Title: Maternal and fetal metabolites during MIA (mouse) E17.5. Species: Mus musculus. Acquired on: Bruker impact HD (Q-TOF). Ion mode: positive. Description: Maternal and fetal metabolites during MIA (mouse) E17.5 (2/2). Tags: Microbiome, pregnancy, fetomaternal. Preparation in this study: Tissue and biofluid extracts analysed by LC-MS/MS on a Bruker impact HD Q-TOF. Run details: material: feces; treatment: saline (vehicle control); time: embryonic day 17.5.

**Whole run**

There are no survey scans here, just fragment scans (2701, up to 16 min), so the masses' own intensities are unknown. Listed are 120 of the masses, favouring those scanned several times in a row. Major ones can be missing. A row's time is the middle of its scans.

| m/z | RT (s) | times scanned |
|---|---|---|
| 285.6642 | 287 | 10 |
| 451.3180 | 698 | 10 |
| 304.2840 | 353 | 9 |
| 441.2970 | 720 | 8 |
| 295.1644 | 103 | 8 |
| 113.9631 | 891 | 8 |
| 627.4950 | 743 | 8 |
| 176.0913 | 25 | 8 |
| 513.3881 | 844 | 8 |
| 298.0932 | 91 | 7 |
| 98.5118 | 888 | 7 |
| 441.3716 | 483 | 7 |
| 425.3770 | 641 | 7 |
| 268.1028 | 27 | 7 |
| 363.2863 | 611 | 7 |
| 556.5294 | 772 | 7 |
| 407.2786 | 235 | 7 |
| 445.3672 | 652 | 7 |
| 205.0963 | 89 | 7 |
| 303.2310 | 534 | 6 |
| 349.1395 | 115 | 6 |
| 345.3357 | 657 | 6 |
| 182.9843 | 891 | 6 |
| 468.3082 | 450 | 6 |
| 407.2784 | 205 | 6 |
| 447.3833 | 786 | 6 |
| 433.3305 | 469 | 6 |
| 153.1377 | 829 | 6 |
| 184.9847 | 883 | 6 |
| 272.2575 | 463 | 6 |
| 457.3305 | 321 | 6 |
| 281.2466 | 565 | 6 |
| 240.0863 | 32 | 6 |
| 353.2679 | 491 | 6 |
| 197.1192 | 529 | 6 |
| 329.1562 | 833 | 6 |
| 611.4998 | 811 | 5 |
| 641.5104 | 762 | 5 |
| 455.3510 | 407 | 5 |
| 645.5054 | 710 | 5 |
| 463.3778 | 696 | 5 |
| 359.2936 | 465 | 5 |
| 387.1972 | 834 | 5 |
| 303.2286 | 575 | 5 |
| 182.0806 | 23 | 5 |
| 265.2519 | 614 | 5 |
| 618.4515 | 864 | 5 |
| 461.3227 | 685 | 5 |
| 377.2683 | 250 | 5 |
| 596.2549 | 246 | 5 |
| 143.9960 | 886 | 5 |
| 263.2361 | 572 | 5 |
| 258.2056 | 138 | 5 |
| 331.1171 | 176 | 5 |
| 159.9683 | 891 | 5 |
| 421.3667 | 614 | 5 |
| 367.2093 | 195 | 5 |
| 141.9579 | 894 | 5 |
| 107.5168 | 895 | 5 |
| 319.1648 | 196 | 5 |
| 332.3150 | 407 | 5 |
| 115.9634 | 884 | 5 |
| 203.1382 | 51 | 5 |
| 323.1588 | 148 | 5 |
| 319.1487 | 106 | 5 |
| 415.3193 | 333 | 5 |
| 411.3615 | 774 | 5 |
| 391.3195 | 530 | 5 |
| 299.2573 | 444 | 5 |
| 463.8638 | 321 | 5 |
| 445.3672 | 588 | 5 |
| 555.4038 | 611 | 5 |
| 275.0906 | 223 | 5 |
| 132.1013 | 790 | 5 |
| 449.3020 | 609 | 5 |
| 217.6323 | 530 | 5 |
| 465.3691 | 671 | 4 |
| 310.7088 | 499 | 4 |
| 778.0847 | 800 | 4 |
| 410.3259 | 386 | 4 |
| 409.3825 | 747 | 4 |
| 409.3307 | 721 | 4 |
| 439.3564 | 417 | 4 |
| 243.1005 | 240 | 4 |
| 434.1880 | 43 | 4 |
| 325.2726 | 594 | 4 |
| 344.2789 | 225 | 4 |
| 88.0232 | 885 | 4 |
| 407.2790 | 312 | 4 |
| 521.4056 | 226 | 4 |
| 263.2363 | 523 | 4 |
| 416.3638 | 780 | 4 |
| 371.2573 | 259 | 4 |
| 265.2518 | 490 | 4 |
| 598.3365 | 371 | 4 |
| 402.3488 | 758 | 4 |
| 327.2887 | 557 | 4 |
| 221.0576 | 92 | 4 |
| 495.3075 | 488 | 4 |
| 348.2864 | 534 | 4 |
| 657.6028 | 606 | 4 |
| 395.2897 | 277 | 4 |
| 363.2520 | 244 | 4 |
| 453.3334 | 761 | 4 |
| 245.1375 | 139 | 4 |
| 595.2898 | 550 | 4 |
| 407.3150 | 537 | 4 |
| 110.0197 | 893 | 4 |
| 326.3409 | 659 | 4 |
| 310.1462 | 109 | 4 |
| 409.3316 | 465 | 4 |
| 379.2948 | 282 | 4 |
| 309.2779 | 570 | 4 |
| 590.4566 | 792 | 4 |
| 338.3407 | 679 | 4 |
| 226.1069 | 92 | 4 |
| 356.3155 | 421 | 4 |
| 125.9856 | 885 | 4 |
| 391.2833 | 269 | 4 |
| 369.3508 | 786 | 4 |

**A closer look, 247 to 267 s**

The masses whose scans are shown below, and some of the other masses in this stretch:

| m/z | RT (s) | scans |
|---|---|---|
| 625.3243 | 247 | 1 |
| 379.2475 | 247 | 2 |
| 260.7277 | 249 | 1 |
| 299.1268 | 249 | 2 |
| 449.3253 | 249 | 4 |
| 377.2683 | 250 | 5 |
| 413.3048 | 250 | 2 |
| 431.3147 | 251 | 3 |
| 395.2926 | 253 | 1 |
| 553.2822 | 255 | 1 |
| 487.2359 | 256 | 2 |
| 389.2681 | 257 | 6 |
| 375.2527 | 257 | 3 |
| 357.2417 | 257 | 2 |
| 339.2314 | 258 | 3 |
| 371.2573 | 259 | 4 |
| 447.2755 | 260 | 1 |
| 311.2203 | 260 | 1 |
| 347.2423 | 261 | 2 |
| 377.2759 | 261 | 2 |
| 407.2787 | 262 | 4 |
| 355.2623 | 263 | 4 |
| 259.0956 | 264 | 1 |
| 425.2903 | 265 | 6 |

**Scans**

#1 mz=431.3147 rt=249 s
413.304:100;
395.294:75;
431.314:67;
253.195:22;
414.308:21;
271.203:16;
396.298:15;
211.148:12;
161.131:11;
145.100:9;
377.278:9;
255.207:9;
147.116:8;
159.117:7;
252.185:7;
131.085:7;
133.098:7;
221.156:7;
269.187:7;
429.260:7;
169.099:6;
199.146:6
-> Composition C27H43O4+; not identified further. Confidence 1.00. Likely class: Steroids and steroid derivatives.
Peak formulas, by exact mass:
- 431.314: precursor
- 413.304: C27H41O3+ loss of H2O
- 395.294: C27H39O2+ loss of 2 H2O
- 271.203: C19H27O+ loss of C8H16O3
- 269.187: C19H25O+ loss of C8H18O3
- 253.195: C19H25+ loss of C8H18O4
- 211.148: C16H19+
- 199.146: C15H19+
- 169.099: C13H13+
- 161.131: C12H17+
- 159.117: C12H15+
- 147.116: C11H15+
- 145.100: C11H13+
- 131.085: C10H11+

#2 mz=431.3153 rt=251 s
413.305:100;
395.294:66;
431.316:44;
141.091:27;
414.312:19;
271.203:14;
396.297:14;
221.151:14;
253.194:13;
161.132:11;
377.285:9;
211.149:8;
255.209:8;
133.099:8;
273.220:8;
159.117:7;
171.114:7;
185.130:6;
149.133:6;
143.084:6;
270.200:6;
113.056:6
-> Composition C27H43O4+; not identified further. Confidence 1.00.
Peak formulas, by exact mass:
- 431.316: precursor
- 414.312: C27H42O3+•
- 413.305: C27H41O3+ loss of H2O
- 395.294: C27H39O2+ loss of 2 H2O
- 377.285: C27H37O+ loss of 3 H2O
- 273.220: C19H29O+ loss of C8H14O3
- 271.203: C19H27O+ loss of C8H16O3
- 255.209: C19H27+ loss of C8H16O4
- 253.194: C19H25+ loss of C8H18O4
- 221.151: C14H21O2+
- 161.132: C12H17+
- 143.084: C11H11+
- 141.091: C8H13O2+

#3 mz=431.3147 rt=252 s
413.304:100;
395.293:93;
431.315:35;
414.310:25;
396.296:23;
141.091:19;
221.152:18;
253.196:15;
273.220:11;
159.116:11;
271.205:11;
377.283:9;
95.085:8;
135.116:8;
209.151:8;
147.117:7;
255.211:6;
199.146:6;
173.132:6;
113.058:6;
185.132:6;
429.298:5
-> Composition C27H43O4+; not identified further. Confidence 1.00. Likely class: Steroids and steroid derivatives.
Peak formulas, by exact mass:
- 431.315: precursor
- 414.310: C27H42O3+•
- 413.304: C27H41O3+ loss of H2O
- 395.293: C27H39O2+ loss of 2 H2O
- 377.283: C27H37O+ loss of 3 H2O
- 273.220: C19H29O+ loss of C8H14O3
- 271.205: C19H27O+ loss of C8H16O3
- 255.211: C19H27+ loss of C8H16O4
- 253.196: C19H25+ loss of C8H18O4
- 221.152: C14H21O2+
- 199.146: C15H19+
- 185.132: C14H17+
- 173.132: C13H17+
- 159.116: C12H15+
- 147.117: C11H15+
- 141.091: C8H13O2+
- 135.116: C10H15+
- 95.085: C7H11+

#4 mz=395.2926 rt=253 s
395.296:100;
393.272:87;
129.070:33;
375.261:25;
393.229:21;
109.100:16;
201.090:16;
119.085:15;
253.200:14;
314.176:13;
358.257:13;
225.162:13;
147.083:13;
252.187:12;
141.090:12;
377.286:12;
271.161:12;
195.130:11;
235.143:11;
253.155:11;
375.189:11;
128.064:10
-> Composition C27H39O2+; not identified further. May be an in-source fragment.

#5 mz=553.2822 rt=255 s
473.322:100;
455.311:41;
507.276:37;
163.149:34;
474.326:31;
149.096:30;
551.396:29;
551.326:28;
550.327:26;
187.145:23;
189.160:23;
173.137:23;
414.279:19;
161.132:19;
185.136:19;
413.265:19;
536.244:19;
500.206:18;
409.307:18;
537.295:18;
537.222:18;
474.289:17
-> Losses from the precursor: CH2O2 to 507.276, SO3 to 473.322. By mass alone: 161.132 C12H17+, 149.096 C10H13O+.

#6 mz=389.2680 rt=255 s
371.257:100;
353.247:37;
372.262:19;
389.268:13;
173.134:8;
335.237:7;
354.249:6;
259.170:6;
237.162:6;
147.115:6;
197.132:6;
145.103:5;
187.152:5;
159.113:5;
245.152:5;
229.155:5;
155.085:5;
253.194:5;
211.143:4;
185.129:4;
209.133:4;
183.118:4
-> Composition C24H37O4+; not identified further. Confidence 1.00. Likely class: Steroids and steroid derivatives. May be an in-source fragment.
Peak formulas, by exact mass:
- 389.268: precursor
- 371.257: C24H35O3+ loss of H2O
- 353.247: C24H33O2+ loss of 2 H2O
- 335.237: C24H31O+ loss of 3 H2O
- 253.194: C19H25+ loss of C5H12O4
- 245.152: C16H21O2+ loss of C8H16O2
- 209.133: C16H17+
- 197.132: C15H17+ loss of C9H20O4
- 155.085: C12H11+

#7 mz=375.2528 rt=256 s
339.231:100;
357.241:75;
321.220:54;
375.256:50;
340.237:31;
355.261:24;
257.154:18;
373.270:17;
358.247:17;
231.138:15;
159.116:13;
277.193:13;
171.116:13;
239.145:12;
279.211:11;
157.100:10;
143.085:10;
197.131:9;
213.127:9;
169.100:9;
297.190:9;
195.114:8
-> Level 3: related to the [M+H-2H2O]+ ion of 3alpha,6beta,7beta,12alpha-Tetrahydroxy-5beta-cholan-24-oic Acid, CC(CCC(=O)O)C1CCC2C3C(O)C(O)C4CC(O)CCC4(C)C3CC(O)C12C, with -CH2 (-14.0157 Da). Ion formula C23H35O4+. The formula is firmer than the structure.
Peak formulas, by exact mass:
- 375.256: precursor
- 357.241: C23H33O3+ loss of H2O
- 339.231: C23H31O2+ loss of 2 H2O
- 321.220: C23H29O+ loss of 3 H2O
- 231.138: C15H19O2+ loss of C8H16O2
- 213.127: C15H17O+ loss of C8H18O3
- 197.131: C15H17+ loss of C8H18O4
- 171.116: C13H15+
- 169.100: C13H13+
- 159.116: C12H15+
- 157.100: C12H13+
- 143.085: C11H11+

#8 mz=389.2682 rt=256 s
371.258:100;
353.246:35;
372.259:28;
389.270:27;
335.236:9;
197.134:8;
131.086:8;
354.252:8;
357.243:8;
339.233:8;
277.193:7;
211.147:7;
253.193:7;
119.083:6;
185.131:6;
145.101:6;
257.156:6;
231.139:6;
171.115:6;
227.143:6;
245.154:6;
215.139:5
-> Composition C24H37O4+; not identified further. Confidence 1.00. Likely class: Steroids and steroid derivatives. May be an in-source fragment.
Peak formulas, by exact mass:
- 389.270: precursor
- 371.258: C24H35O3+ loss of H2O
- 353.246: C24H33O2+ loss of 2 H2O
- 335.236: C24H31O+ loss of 3 H2O
- 277.193: C21H25+
- 253.193: C19H25+ loss of C5H12O4
- 245.154: C16H21O2+ loss of C8H16O2
- 227.143: C16H19O+ loss of C8H18O3
- 211.147: C16H19+ loss of C8H18O4
- 185.131: C14H17+
- 171.115: C13H15+
- 145.101: C11H13+

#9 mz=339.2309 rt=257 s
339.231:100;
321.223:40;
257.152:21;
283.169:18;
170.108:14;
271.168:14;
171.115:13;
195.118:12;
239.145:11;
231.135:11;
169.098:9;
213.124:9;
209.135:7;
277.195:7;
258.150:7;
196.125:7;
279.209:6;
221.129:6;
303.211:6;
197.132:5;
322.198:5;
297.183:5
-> Best ion formula, uncertain: C23H31O2+. Confidence 0.81.
Peak formulas, by exact mass:
- 339.231: precursor
- 303.211: C23H27+ loss of 2 H2O
- 297.183: C20H25O2+ loss of C3H6
- 283.169: C19H23O2+ loss of C4H8
- 279.209: C21H27+ loss of C2H4O2
- 277.195: C21H25+ loss of C2H6O2
- 271.168: C18H23O2+ loss of C5H8
- 257.152: C17H21O2+ loss of C6H10
- 197.132: C15H17+ loss of C8H14O2
- 196.125: C15H16+•
- 171.115: C13H15+ loss of C10H16O2
- 170.108: C13H14+•

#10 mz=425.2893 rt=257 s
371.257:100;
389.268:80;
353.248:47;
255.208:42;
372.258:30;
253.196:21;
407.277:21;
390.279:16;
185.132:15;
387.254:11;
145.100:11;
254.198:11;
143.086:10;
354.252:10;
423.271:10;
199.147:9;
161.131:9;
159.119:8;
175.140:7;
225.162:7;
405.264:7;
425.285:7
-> C24H41O6+; most likely C24H40O6 as [M+H]+. No structure assigned. Confidence 0.87. Likely class: Steroids and steroid derivatives.
Peak formulas, by exact mass:
- 425.285: precursor
- 407.277: C24H39O5+ loss of H2O
- 389.268: C24H37O4+ loss of 2 H2O
- 371.257: C24H35O3+ loss of 3 H2O
- 353.248: C24H33O2+
- 225.162: C17H21+
- 199.147: C15H19+
- 185.132: C14H17+
- 161.131: C12H17+
- 145.100: C11H13+
- 143.086: C11H11+

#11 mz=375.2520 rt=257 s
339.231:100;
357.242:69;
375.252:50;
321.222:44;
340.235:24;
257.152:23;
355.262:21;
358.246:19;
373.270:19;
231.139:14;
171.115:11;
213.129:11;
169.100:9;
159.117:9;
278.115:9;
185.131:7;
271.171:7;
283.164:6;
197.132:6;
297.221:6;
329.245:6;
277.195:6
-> Composition C23H35O4+; not identified further. Confidence 1.00.
Peak formulas, by exact mass:
- 375.252: precursor
- 357.242: C23H33O3+ loss of H2O
- 339.231: C23H31O2+ loss of 2 H2O
- 329.245: C22H33O2+ loss of CH2O2
- 321.222: C23H29O+ loss of 3 H2O
- 297.221: C21H29O+ loss of C2H6O3
- 277.195: C21H25+
- 257.152: C17H21O2+ loss of C6H14O2
- 231.139: C15H19O2+ loss of C8H16O2
- 197.132: C15H17+ loss of C8H18O4
- 185.131: C14H17+ loss of C9H18O4
- 171.115: C13H15+
- 169.100: C13H13+
- 159.117: C12H15+

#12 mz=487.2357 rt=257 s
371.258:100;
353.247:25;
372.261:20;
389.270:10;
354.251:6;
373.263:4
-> C24H39O8S+; most likely C24H38O8S as [M+H]+. No structure assigned. Confidence 0.77. Likely class: Steroids and steroid derivatives.
Peak formulas, by exact mass:
- 371.258: C21H39O3S+ loss of C3O5
- 353.247: C21H37O2S+ loss of C3H2O6
Structure candidates for C24H38O8S [M+H]+, most likely first:
- CC(CCC(=O)O)C1CCC2C3C(OS(=O)(=O)O)CC4CC(=O)CCC4(C)C3CC(O)C12C, p=0.32
- CC(CCC(=O)O)C1CCC2C3C(O)CC4CC(=O)CCC4(C)C3CC(OS(=O)(=O)O)C12C (in silico), p=0.04
- CC(CCC(=O)O)C1CCC2C3C(O)C=C4CC(OS(=O)(=O)O)CCC4(C)C3CC(O)C12C (in silico), p=0.03
- something else, p=0.61

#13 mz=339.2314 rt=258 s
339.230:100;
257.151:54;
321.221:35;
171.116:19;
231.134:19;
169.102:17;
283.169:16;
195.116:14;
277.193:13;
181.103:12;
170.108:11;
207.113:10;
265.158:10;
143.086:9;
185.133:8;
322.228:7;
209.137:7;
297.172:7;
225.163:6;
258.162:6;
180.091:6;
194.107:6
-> Composition C23H31O2+; not identified further. Confidence 0.91.
Peak formulas, by exact mass:
- 339.230: precursor
- 322.228: C23H30O+•
- 321.221: C23H29O+ loss of H2O
- 283.169: C19H23O2+ loss of C4H8
- 277.193: C21H25+ loss of C2H6O2
- 265.158: C19H21O+ loss of C4H10O
- 258.162: C17H22O2+•
- 257.151: C17H21O2+ loss of C6H10
- 225.163: C17H21+ loss of C6H10O2
- 195.116: C15H15+ loss of C8H16O2
- 194.107: C15H14+•
- 185.133: C14H17+ loss of C9H14O2
- 171.116: C13H15+ loss of C10H16O2
- 170.108: C13H14+•
- 143.086: C11H11+ loss of C12H20O2

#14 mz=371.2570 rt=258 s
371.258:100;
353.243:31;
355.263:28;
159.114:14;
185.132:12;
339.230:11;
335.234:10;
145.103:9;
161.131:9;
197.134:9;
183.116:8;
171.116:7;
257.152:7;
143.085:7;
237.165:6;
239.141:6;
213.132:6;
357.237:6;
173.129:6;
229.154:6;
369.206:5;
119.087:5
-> Composition C24H35O3+; not identified further. May be an in-source fragment.

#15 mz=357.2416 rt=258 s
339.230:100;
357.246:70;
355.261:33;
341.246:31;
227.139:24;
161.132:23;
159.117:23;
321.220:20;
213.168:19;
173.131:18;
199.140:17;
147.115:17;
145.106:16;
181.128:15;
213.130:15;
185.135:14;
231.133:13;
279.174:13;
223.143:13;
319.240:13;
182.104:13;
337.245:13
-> Losses from the precursor: H2O to 339.230, 2 H2O to 321.220. By mass alone: 173.131 C13H17+, 161.132 C12H17+, 159.117 C12H15+.

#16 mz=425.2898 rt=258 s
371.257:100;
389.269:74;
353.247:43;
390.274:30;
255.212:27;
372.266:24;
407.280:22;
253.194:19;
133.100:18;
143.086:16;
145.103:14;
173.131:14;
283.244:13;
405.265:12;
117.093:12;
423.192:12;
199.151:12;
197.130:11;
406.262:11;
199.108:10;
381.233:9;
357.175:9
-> Composition C24H41O6+; not identified further. Confidence 0.95. Likely class: Steroids and steroid derivatives.
Peak formulas, by exact mass:
- 407.280: C24H39O5+ loss of H2O
- 389.269: C24H37O4+ loss of 2 H2O
- 372.266: C24H36O3+•
- 371.257: C24H35O3+ loss of 3 H2O
- 353.247: C24H33O2+
- 173.131: C13H17+
- 133.100: C10H13+

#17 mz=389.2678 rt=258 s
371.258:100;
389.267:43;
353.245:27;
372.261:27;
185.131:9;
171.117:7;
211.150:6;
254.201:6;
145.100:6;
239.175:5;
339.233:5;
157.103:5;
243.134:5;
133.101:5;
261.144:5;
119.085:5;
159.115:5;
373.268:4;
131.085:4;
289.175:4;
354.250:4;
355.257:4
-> Composition C24H37O4+; not identified further. Confidence 1.00. Likely class: Steroids and steroid derivatives. May be an in-source fragment.
Peak formulas, by exact mass:
- 389.267: precursor
- 371.258: C24H35O3+ loss of H2O
- 353.245: C24H33O2+ loss of 2 H2O
- 185.131: C14H17+
- 171.117: C13H15+
- 145.100: C11H13+
- 133.101: C10H13+
- 119.085: C9H11+

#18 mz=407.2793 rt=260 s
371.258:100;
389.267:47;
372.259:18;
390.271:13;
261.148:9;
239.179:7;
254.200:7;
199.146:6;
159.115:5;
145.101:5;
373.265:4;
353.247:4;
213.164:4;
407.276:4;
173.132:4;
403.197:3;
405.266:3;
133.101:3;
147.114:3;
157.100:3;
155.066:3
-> Elutes with scan 10, and the two masses fit one molecule, C24H40O6, as [M+H]+ there and [M+H-H2O]+ here. The ion is then C24H39O5+.
Peak formulas, by exact mass:
- 407.276: precursor
- 389.267: C24H37O4+ loss of H2O
- 371.258: C24H35O3+ loss of 2 H2O
- 261.148: C16H21O3+ loss of C8H18O2
- 199.146: C15H19+
- 159.115: C12H15+
- 145.101: C11H13+

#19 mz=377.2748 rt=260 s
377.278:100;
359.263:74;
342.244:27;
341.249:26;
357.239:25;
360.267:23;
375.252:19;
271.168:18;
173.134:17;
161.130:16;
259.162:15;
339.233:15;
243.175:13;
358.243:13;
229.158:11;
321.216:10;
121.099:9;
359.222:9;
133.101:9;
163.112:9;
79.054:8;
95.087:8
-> Losses from the precursor: H2O to 359.263. By mass alone: 163.112 C11H15O+, 133.101 C10H13+, 79.054 C6H7+.

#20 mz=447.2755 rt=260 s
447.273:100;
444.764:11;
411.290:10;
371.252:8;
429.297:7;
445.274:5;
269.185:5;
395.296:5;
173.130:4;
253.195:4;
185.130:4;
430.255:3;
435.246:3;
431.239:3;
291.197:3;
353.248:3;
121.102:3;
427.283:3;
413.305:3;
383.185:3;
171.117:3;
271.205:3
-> By mass alone: 171.117 C13H15+, 121.102 C9H13+.

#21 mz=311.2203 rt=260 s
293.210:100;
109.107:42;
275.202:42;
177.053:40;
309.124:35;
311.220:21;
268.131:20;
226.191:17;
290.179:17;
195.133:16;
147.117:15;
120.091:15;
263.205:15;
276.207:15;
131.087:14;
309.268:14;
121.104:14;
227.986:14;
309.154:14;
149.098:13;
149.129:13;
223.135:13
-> C18H31O4+; most likely C18H30O4 as [M+H]+. No structure assigned. Much of the strong signal is not assigned to this ion.

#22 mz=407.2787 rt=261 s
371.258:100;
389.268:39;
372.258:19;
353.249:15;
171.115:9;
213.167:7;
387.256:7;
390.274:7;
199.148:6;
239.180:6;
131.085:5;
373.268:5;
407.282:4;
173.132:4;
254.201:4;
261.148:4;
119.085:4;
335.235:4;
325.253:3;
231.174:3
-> Comes out with scan 10, and together they fit one molecule, C24H40O6, as [M+H]+ there and [M+H-H2O]+ here. That would make the ion C24H39O5+.
Peak formulas, by exact mass:
- 407.282: precursor
- 389.268: C24H37O4+ loss of H2O
- 371.258: C24H35O3+ loss of 2 H2O
- 199.148: C15H19+
- 173.132: C13H17+
- 131.085: C10H11+

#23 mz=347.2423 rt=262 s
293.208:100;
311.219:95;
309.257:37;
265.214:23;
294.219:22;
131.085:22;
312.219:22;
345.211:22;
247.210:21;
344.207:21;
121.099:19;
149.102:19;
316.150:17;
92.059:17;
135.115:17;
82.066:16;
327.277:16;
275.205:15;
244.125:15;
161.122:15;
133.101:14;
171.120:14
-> C18H35O6+; most likely C18H34O6 as [M+H]+. No structure assigned.

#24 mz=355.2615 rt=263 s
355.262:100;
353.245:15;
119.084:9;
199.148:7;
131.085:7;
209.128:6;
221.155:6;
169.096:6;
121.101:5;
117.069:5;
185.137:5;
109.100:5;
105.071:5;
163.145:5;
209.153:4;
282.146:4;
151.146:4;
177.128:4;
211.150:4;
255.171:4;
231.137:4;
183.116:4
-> Composition C24H35O2+; not identified further. This scan alone may not settle the call.

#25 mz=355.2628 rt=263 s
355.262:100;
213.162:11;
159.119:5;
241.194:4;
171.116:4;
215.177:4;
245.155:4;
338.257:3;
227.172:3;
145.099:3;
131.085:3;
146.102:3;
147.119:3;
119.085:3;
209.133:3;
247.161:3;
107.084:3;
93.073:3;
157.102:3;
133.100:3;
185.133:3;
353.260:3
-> Composition C24H35O2+; not identified further. Confidence 0.99.
Peak formulas, by exact mass:
- 355.262: precursor
- 338.257: C24H34O+•
- 241.194: C18H25+ loss of C6H10O2
- 215.177: C16H23+ loss of C8H12O2
- 213.162: C16H21+ loss of C8H14O2
- 209.133: C16H17+ loss of C8H18O2
- 185.133: C14H17+ loss of C10H18O2
- 171.116: C13H15+ loss of C11H20O2
- 133.100: C10H13+
- 131.085: C10H11+
- 119.085: C9H11+
- 107.084: C8H11+

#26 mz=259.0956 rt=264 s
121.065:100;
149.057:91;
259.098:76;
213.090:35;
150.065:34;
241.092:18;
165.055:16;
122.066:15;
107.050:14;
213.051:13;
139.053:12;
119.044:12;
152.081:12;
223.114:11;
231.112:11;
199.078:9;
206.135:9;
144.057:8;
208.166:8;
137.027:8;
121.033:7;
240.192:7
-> Losses from the precursor: CH2O2 to 213.090. By mass alone: 121.065 C8H9O+, 107.050 C7H7O+.

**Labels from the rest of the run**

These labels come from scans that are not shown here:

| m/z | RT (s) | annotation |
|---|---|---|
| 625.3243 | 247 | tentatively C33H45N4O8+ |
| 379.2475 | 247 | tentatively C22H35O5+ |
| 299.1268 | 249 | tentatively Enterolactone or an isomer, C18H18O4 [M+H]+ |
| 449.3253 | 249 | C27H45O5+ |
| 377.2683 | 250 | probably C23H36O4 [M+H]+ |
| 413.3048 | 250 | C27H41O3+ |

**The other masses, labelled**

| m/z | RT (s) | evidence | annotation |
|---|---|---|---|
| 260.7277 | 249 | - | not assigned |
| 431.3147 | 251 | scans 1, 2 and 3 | C27H43O4+ |
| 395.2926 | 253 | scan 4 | probably C27H39O2+ |
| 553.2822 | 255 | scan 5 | not assigned |
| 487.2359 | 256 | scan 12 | probably C24H38O8S [M+H]+ |
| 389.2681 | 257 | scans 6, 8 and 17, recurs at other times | C24H37O4+ (perhaps background, or a peak's tail) |
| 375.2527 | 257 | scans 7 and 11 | C23H35O4+ |
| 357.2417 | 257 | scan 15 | not assigned |
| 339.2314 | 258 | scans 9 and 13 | tentatively C23H31O2+ |
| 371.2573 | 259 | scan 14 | probably C24H35O3+ |
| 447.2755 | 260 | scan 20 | not assigned |
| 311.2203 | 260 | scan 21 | probably C18H30O4 [M+H]+ (the spectrum may be mixed) |
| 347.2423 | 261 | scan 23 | probably C18H34O6 [M+H]+ |
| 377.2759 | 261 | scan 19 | not assigned |
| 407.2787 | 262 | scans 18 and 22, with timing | probably [M+H-H2O]+ of the molecule that gives 425.2903 (C24H40O6) |
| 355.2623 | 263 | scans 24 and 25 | probably C24H35O2+ |
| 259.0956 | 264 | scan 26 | not assigned |
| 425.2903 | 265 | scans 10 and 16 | probably C24H40O6 [M+H]+ |

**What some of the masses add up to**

- At 265 s, 2 masses probably come from one molecule, C24H40O6: 425.2903 [M+H]+ and 407.2787 [M+H-H2O]+.